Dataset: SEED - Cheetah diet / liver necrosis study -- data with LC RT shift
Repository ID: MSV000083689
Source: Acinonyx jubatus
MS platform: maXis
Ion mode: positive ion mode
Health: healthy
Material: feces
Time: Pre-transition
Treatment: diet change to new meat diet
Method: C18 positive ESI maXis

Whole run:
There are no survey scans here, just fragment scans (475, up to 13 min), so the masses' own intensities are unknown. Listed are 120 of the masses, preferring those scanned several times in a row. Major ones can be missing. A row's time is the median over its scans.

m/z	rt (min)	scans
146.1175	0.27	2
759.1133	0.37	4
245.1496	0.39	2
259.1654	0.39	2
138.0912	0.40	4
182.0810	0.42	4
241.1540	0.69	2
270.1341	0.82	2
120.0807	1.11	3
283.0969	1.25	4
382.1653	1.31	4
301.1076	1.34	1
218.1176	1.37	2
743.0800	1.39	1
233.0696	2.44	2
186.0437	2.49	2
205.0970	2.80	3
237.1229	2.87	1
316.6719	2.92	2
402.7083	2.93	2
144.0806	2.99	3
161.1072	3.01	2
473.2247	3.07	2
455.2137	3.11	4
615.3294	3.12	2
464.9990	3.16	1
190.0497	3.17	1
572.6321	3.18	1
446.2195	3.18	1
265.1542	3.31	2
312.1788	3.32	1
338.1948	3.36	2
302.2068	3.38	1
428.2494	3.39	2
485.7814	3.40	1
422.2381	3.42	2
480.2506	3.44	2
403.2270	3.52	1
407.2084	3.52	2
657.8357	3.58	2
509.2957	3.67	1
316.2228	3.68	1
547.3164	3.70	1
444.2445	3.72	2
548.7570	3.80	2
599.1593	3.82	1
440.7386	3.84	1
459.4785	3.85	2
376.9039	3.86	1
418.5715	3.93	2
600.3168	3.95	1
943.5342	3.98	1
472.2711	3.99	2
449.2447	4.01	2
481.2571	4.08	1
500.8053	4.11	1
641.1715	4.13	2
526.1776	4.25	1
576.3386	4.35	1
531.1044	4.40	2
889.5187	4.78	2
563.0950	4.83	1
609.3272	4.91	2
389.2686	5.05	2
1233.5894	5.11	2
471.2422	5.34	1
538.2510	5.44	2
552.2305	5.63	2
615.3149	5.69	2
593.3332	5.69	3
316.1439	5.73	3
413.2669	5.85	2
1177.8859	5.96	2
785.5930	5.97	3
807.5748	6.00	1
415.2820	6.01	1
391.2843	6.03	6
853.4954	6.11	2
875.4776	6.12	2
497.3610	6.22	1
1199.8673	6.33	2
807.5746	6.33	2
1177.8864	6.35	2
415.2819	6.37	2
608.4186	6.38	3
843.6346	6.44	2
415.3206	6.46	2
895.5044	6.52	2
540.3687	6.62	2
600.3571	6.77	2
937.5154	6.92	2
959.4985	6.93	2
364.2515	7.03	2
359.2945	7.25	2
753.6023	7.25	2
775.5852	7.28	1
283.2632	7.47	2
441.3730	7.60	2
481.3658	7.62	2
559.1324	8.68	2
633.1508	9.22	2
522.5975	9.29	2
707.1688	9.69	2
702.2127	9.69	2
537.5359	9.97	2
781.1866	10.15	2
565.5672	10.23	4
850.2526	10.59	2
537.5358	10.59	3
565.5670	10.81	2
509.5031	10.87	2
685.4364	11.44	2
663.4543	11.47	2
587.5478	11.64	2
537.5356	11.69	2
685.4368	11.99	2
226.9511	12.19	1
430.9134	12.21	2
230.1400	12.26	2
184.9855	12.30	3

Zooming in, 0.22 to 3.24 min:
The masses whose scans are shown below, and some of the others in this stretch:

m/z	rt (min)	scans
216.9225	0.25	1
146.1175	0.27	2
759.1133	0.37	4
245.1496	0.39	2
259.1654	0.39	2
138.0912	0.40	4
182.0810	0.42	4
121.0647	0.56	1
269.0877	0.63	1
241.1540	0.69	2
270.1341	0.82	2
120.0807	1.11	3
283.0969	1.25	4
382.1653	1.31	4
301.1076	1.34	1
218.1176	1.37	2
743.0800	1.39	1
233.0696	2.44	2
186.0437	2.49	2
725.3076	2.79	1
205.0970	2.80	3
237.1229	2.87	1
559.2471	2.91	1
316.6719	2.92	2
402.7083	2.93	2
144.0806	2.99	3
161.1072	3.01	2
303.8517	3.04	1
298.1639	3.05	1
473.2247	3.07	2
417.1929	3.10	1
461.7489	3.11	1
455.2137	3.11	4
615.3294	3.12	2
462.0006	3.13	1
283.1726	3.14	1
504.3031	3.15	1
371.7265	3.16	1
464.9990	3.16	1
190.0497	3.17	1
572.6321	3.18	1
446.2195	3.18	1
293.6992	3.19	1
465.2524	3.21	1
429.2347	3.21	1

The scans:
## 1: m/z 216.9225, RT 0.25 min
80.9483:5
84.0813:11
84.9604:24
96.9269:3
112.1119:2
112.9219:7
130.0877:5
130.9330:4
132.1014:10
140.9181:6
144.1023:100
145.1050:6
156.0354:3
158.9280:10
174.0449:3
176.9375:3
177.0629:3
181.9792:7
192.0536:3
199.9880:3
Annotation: No annotation.

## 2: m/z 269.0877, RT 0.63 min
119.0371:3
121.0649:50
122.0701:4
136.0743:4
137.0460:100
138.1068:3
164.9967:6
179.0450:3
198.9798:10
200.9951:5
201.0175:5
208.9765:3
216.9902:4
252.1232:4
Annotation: Ion C10H13N4O5+, likely [M+H]+ of C10H12N4O5; structure open. (p = 0.96).
Peaks:
m/z 137.0460 C5H5N4O+
m/z 121.0649 C8H9O+
Possible structures for C10H12N4O5 [M+H]+ (probability):
24% Inosine, O=c1nc[nH]c2c1ncn2C1OC(CO)C(O)C1O
10% Allopurinol riboside, OCC1OC(n2ncc3c(O)ncnc32)C(O)C1O
4% 2-(hydroxymethyl)-5-(7H-purin-6-yloxy)oxolane-3,4-diol, OCC1OC(Oc2ncnc3nc[nH]c23)C(O)C1O
62% other

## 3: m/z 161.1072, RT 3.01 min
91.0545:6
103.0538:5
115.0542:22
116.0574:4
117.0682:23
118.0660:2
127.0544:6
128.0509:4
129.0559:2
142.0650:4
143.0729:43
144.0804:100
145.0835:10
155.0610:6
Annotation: Likely Tryptamine, NCCc1c[nH]c2ccccc12 (C10H12N2, [M+H]+). (p = 0.83). Likely class: Indoles and derivatives.
Peaks:
m/z 144.0804 C10H10N+
m/z 143.0729 C10H9N+•
m/z 115.0542 C9H7+
m/z 103.0538 C8H7+
m/z 91.0545 C7H7+
Possible structures for C10H12N2 [M+H]+ (probability):
83% Tryptamine, NCCc1c[nH]c2ccccc12
17% other

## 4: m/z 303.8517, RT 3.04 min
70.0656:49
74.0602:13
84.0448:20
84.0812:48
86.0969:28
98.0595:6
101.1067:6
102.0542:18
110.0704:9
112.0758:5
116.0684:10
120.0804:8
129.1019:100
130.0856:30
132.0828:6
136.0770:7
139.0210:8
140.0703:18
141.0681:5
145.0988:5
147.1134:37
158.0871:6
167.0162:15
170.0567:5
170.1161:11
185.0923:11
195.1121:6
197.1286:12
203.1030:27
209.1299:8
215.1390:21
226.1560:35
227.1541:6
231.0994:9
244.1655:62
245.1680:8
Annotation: Small ions: 101.1067 C5H13N2+, 86.0969 C5H12N+, 84.0812 C5H10N+, 84.0448 C4H6NO+, 74.0602 C3H8NO+, 70.0656 C4H8N+. Possible markers: 86.0969 (leucine or isoleucine immonium), 84.0812 (lysine or pipecolate immonium), 84.0448 (glutamate or glutamine fragment).

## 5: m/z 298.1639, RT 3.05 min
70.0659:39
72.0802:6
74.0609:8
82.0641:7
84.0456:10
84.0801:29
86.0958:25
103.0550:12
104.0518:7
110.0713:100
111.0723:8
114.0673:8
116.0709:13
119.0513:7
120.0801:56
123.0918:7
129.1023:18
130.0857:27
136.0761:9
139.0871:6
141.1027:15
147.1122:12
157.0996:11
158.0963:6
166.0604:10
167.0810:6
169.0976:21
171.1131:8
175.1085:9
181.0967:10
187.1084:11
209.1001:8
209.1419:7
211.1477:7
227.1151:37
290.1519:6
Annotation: Best ion formula, uncertain: C15H24NO5+. Another ion of the same compound would help confirm this. (p = 0.62).
Peaks:
m/z 227.1151 C11H17NO4+•
m/z 158.0963 C11H12N+
m/z 136.0761 C8H10NO+
m/z 130.0857 C6H12NO2+
m/z 120.0801 C8H10N+
m/z 116.0709 C5H10NO2+
m/z 103.0550 C8H7+
m/z 86.0958 C5H12N+
m/z 84.0801 C5H10N+
m/z 82.0641 C5H8N+
m/z 74.0609 C3H8NO+
m/z 72.0802 C4H10N+
m/z 70.0659 C4H8N+

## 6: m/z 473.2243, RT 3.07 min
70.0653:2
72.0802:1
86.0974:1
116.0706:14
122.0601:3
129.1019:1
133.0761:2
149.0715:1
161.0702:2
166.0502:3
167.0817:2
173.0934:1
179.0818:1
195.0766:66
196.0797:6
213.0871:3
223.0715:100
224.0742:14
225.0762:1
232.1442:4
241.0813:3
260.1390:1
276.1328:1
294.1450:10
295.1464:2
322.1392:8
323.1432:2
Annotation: Small ions: 116.0706 C5H10NO2+. Ranked ion formulas (unconfirmed): C20H33N4O9+ 0.18.

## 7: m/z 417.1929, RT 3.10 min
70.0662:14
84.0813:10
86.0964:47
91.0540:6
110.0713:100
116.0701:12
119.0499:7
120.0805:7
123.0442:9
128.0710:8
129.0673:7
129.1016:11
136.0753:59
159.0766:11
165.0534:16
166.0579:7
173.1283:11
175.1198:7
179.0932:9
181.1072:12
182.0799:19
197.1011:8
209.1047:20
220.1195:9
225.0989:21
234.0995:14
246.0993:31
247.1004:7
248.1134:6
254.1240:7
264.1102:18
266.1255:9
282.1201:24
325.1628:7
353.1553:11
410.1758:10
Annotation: Small ions: 173.1283 C8H17N2O2+, 159.0766 C6H11N2O3+, 136.0753 C8H10NO+, 128.0710 C6H10NO2+, 123.0442 C7H7O2+, 120.0805 C8H10N+, 116.0701 C5H10NO2+, 110.0713 C5H8N3+, 91.0540 C7H7+, 86.0964 C5H12N+, 84.0813 C5H10N+. Possible markers: 136.0753 (tyrosine immonium), 110.0713 (histidine immonium), 86.0964 (leucine or isoleucine immonium).

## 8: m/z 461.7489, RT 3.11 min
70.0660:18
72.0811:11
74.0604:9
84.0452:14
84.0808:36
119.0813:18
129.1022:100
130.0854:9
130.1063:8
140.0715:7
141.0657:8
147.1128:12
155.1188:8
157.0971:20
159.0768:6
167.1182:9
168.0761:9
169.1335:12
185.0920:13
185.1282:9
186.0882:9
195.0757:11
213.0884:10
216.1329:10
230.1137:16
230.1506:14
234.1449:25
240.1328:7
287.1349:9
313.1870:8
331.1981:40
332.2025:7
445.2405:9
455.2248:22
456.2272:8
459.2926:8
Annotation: Small ions: 169.1335 C9H17N2O+, 168.0761 C7H10N3O2+, 167.1182 C9H15N2O+, 159.0768 C6H11N2O3+, 157.0971 C7H13N2O2+, 147.1128 C6H15N2O2+, 141.0657 C6H9N2O2+, 129.1022 C6H13N2O+, 119.0813 C4H11N2O2+, 84.0808 C5H10N+, 74.0604 C3H8NO+, 72.0811 C4H10N+. Possible markers: 84.0808 (lysine or pipecolate immonium).

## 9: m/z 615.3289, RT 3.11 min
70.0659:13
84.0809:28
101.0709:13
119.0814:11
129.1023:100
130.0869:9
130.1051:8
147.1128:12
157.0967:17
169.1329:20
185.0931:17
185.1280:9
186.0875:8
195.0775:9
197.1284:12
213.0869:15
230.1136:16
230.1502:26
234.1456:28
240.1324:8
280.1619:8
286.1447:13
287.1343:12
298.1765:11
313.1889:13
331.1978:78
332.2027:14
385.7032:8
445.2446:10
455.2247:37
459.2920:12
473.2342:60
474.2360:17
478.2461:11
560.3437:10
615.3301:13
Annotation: Small ions: 157.0967 C7H13N2O2+, 147.1128 C6H15N2O2+, 129.1023 C6H13N2O+, 119.0814 C4H11N2O2+, 101.0709 C4H9N2O+, 84.0809 C5H10N+. Possible markers: 84.0809 (lysine or pipecolate immonium).

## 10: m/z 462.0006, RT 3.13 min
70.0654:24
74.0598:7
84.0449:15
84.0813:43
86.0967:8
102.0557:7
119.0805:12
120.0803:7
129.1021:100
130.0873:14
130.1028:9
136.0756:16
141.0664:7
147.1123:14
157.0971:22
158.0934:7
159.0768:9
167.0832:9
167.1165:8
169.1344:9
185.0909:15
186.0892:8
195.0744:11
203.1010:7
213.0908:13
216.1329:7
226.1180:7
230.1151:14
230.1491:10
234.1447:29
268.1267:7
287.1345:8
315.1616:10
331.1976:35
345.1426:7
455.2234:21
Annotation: Small ions: 159.0768 C6H11N2O3+, 157.0971 C7H13N2O2+, 147.1123 C6H15N2O2+, 136.0756 C8H10NO+, 129.1021 C6H13N2O+, 120.0803 C8H10N+, 86.0967 C5H12N+, 84.0813 C5H10N+, 84.0449 C4H6NO+, 74.0598 C3H8NO+, 70.0654 C4H8N+. Possible markers: 136.0756 (tyrosine immonium), 84.0813 (lysine or pipecolate immonium), 84.0449 (glutamate or glutamine fragment).

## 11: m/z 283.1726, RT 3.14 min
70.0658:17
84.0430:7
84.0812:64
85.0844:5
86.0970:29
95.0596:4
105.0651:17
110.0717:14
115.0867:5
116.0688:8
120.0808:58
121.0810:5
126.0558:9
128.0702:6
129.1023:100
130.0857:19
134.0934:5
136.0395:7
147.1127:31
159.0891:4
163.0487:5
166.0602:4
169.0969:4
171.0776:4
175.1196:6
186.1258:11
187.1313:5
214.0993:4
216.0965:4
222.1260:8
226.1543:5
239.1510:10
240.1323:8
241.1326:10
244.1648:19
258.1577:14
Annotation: Small ions: 147.1127 C6H15N2O2+, 129.1023 C6H13N2O+, 128.0702 C6H10NO2+, 105.0651 C3H9N2O2+, 84.0812 C5H10N+. Possible markers: 84.0812 (lysine or pipecolate immonium).

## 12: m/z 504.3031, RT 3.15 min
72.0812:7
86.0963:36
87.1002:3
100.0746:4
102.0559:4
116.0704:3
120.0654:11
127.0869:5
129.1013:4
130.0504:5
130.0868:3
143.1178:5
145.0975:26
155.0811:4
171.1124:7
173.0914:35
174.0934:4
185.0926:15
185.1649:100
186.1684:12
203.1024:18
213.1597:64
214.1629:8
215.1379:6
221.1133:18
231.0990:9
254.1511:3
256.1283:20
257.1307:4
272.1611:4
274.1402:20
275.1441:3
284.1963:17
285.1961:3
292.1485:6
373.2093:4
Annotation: Ion C22H42N5O8+, likely [M+H]+ of C22H41N5O8; structure open. (p = 0.98). Likely class: Carboxylic acids and derivatives.
Peaks:
m/z 284.1963 C14H26N3O3+
m/z 274.1402 C11H20N3O5+
m/z 256.1283 C11H18N3O4+
m/z 221.1133 C8H17N2O5+
m/z 215.1379 C10H19N2O3+
m/z 213.1597 C11H21N2O2+
m/z 203.1024 C8H15N2O4+
m/z 185.1649 C10H21N2O+
m/z 185.0926 C8H13N2O3+
m/z 173.0914 C7H13N2O3+
m/z 171.1124 C8H15N2O2+
m/z 145.0975 C6H13N2O2+
m/z 143.1178 C7H15N2O+
m/z 130.0504 C5H8NO3+
m/z 129.1013 C6H13N2O+
m/z 127.0869 C6H11N2O+
m/z 120.0654 C4H10NO3+
m/z 86.0963 C5H12N+
m/z 72.0812 C4H10N+

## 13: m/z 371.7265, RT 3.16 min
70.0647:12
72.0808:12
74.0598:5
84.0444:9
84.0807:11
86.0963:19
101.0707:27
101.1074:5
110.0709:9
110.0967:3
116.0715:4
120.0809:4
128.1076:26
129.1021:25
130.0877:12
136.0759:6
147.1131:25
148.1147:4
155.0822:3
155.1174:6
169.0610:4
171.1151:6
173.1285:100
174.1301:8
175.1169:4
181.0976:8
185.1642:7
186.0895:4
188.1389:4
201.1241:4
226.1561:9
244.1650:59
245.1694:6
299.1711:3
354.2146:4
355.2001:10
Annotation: Small ions: 155.1174 C8H15N2O+, 147.1131 C6H15N2O2+, 136.0759 C8H10NO+, 129.1021 C6H13N2O+, 110.0709 C5H8N3+, 101.0707 C4H9N2O+, 86.0963 C5H12N+, 84.0807 C5H10N+, 84.0444 C4H6NO+, 74.0598 C3H8NO+, 72.0808 C4H10N+, 70.0647 C4H8N+. Possible markers: 86.0963 (leucine or isoleucine immonium).

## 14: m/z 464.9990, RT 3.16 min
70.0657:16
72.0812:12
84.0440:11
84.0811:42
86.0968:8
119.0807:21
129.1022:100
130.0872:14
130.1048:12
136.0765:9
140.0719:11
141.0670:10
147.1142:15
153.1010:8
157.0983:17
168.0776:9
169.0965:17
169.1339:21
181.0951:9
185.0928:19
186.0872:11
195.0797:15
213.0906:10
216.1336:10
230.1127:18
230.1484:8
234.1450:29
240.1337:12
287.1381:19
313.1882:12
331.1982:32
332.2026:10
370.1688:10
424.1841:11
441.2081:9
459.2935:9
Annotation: Small ions: 169.1339 C9H17N2O+, 129.1022 C6H13N2O+, 86.0968 C5H12N+, 84.0811 C5H10N+, 84.0440 C4H6NO+, 72.0812 C4H10N+. Possible markers: 84.0811 (lysine or pipecolate immonium).

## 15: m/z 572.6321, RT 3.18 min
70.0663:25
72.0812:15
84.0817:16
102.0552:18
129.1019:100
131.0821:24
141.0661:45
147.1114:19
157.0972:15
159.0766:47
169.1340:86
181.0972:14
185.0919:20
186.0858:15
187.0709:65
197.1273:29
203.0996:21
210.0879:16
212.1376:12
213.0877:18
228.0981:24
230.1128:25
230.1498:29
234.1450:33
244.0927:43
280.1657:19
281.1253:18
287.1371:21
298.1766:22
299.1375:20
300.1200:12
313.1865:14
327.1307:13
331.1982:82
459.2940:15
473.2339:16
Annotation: Small ions: 169.1340 C9H17N2O+, 159.0766 C6H11N2O3+, 157.0972 C7H13N2O2+, 141.0661 C6H9N2O2+, 129.1019 C6H13N2O+, 102.0552 C4H8NO2+, 72.0812 C4H10N+.

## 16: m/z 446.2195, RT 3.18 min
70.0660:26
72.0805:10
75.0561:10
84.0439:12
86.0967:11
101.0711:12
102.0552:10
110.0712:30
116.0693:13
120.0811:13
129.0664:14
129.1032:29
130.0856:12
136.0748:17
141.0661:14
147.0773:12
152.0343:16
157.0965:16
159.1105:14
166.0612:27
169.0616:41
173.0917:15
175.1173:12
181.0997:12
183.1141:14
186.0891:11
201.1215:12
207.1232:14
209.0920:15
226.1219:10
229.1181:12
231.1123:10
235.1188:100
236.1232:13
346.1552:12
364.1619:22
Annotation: Small ions: 173.0917 C7H13N2O3+, 141.0661 C6H9N2O2+, 120.0811 C8H10N+, 110.0712 C5H8N3+, 102.0552 C4H8NO2+, 101.0711 C4H9N2O+, 86.0967 C5H12N+, 84.0439 C4H6NO+, 72.0805 C4H10N+. Possible markers: 110.0712 (histidine immonium).

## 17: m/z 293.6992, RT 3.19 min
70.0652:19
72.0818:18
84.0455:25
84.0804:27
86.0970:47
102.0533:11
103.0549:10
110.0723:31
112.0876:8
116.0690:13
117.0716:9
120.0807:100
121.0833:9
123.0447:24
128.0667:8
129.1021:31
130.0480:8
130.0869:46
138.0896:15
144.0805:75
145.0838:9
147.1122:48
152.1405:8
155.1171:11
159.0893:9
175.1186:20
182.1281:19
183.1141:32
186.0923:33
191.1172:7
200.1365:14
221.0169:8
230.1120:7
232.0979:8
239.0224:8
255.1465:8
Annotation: Small ions: 84.0804 C5H10N+, 70.0652 C4H8N+. Possible markers: 84.0804 (lysine or pipecolate immonium), 70.0652 (proline immonium).

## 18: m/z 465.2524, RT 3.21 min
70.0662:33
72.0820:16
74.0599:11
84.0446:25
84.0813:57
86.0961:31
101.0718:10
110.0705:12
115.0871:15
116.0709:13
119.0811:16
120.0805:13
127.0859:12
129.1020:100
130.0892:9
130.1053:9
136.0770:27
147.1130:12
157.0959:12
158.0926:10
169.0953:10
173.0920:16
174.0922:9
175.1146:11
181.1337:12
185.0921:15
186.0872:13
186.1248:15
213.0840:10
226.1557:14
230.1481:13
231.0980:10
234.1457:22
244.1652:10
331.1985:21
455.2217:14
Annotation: Small ions: 173.0920 C7H13N2O3+, 158.0926 C6H12N3O2+, 147.1130 C6H15N2O2+, 129.1020 C6H13N2O+, 120.0805 C8H10N+, 119.0811 C4H11N2O2+, 116.0709 C5H10NO2+, 86.0961 C5H12N+, 84.0446 C4H6NO+, 74.0599 C3H8NO+. Possible markers: 86.0961 (leucine or isoleucine immonium), 84.0446 (glutamate or glutamine fragment).

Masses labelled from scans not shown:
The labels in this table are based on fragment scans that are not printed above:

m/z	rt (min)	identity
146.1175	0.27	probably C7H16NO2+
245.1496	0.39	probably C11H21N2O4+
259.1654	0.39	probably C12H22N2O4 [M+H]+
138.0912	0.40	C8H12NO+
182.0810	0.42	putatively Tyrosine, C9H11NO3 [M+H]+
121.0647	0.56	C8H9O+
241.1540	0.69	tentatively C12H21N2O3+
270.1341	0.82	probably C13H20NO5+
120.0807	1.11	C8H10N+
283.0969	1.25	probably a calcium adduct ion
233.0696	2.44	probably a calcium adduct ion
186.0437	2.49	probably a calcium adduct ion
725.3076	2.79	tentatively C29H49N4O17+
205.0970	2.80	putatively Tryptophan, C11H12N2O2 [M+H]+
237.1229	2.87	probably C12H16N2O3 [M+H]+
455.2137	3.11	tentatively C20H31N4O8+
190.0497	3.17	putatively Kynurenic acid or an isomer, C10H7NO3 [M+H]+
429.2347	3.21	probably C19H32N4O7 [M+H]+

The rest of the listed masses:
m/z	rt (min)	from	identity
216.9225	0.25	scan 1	unknown
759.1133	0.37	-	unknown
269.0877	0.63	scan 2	probably C10H12N4O5 [M+H]+
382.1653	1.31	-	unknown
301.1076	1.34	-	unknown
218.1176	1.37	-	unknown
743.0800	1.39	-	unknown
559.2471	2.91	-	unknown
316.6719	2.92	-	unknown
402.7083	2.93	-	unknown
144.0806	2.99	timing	probably [M+H-NH3]+ of the molecule that gives 161.1072 (likely Tryptamine)
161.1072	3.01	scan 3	likely Tryptamine, C10H12N2 [M+H]+
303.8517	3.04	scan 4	unknown
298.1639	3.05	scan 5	tentatively C15H24NO5+
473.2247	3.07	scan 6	unknown
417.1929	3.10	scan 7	unknown
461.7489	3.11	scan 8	unknown
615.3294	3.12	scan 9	unknown
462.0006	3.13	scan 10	unknown
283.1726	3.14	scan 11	unknown
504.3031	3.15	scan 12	probably C22H41N5O8 [M+H]+
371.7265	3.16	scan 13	unknown
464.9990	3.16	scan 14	unknown
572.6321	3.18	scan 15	unknown
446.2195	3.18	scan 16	unknown
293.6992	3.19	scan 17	unknown
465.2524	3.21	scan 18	unknown

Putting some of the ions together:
- At 3.01 min, 2 masses probably come from one molecule, likely Tryptamine (C10H12N2): 161.1072 [M+H]+ and 144.0806 [M+H-NH3]+.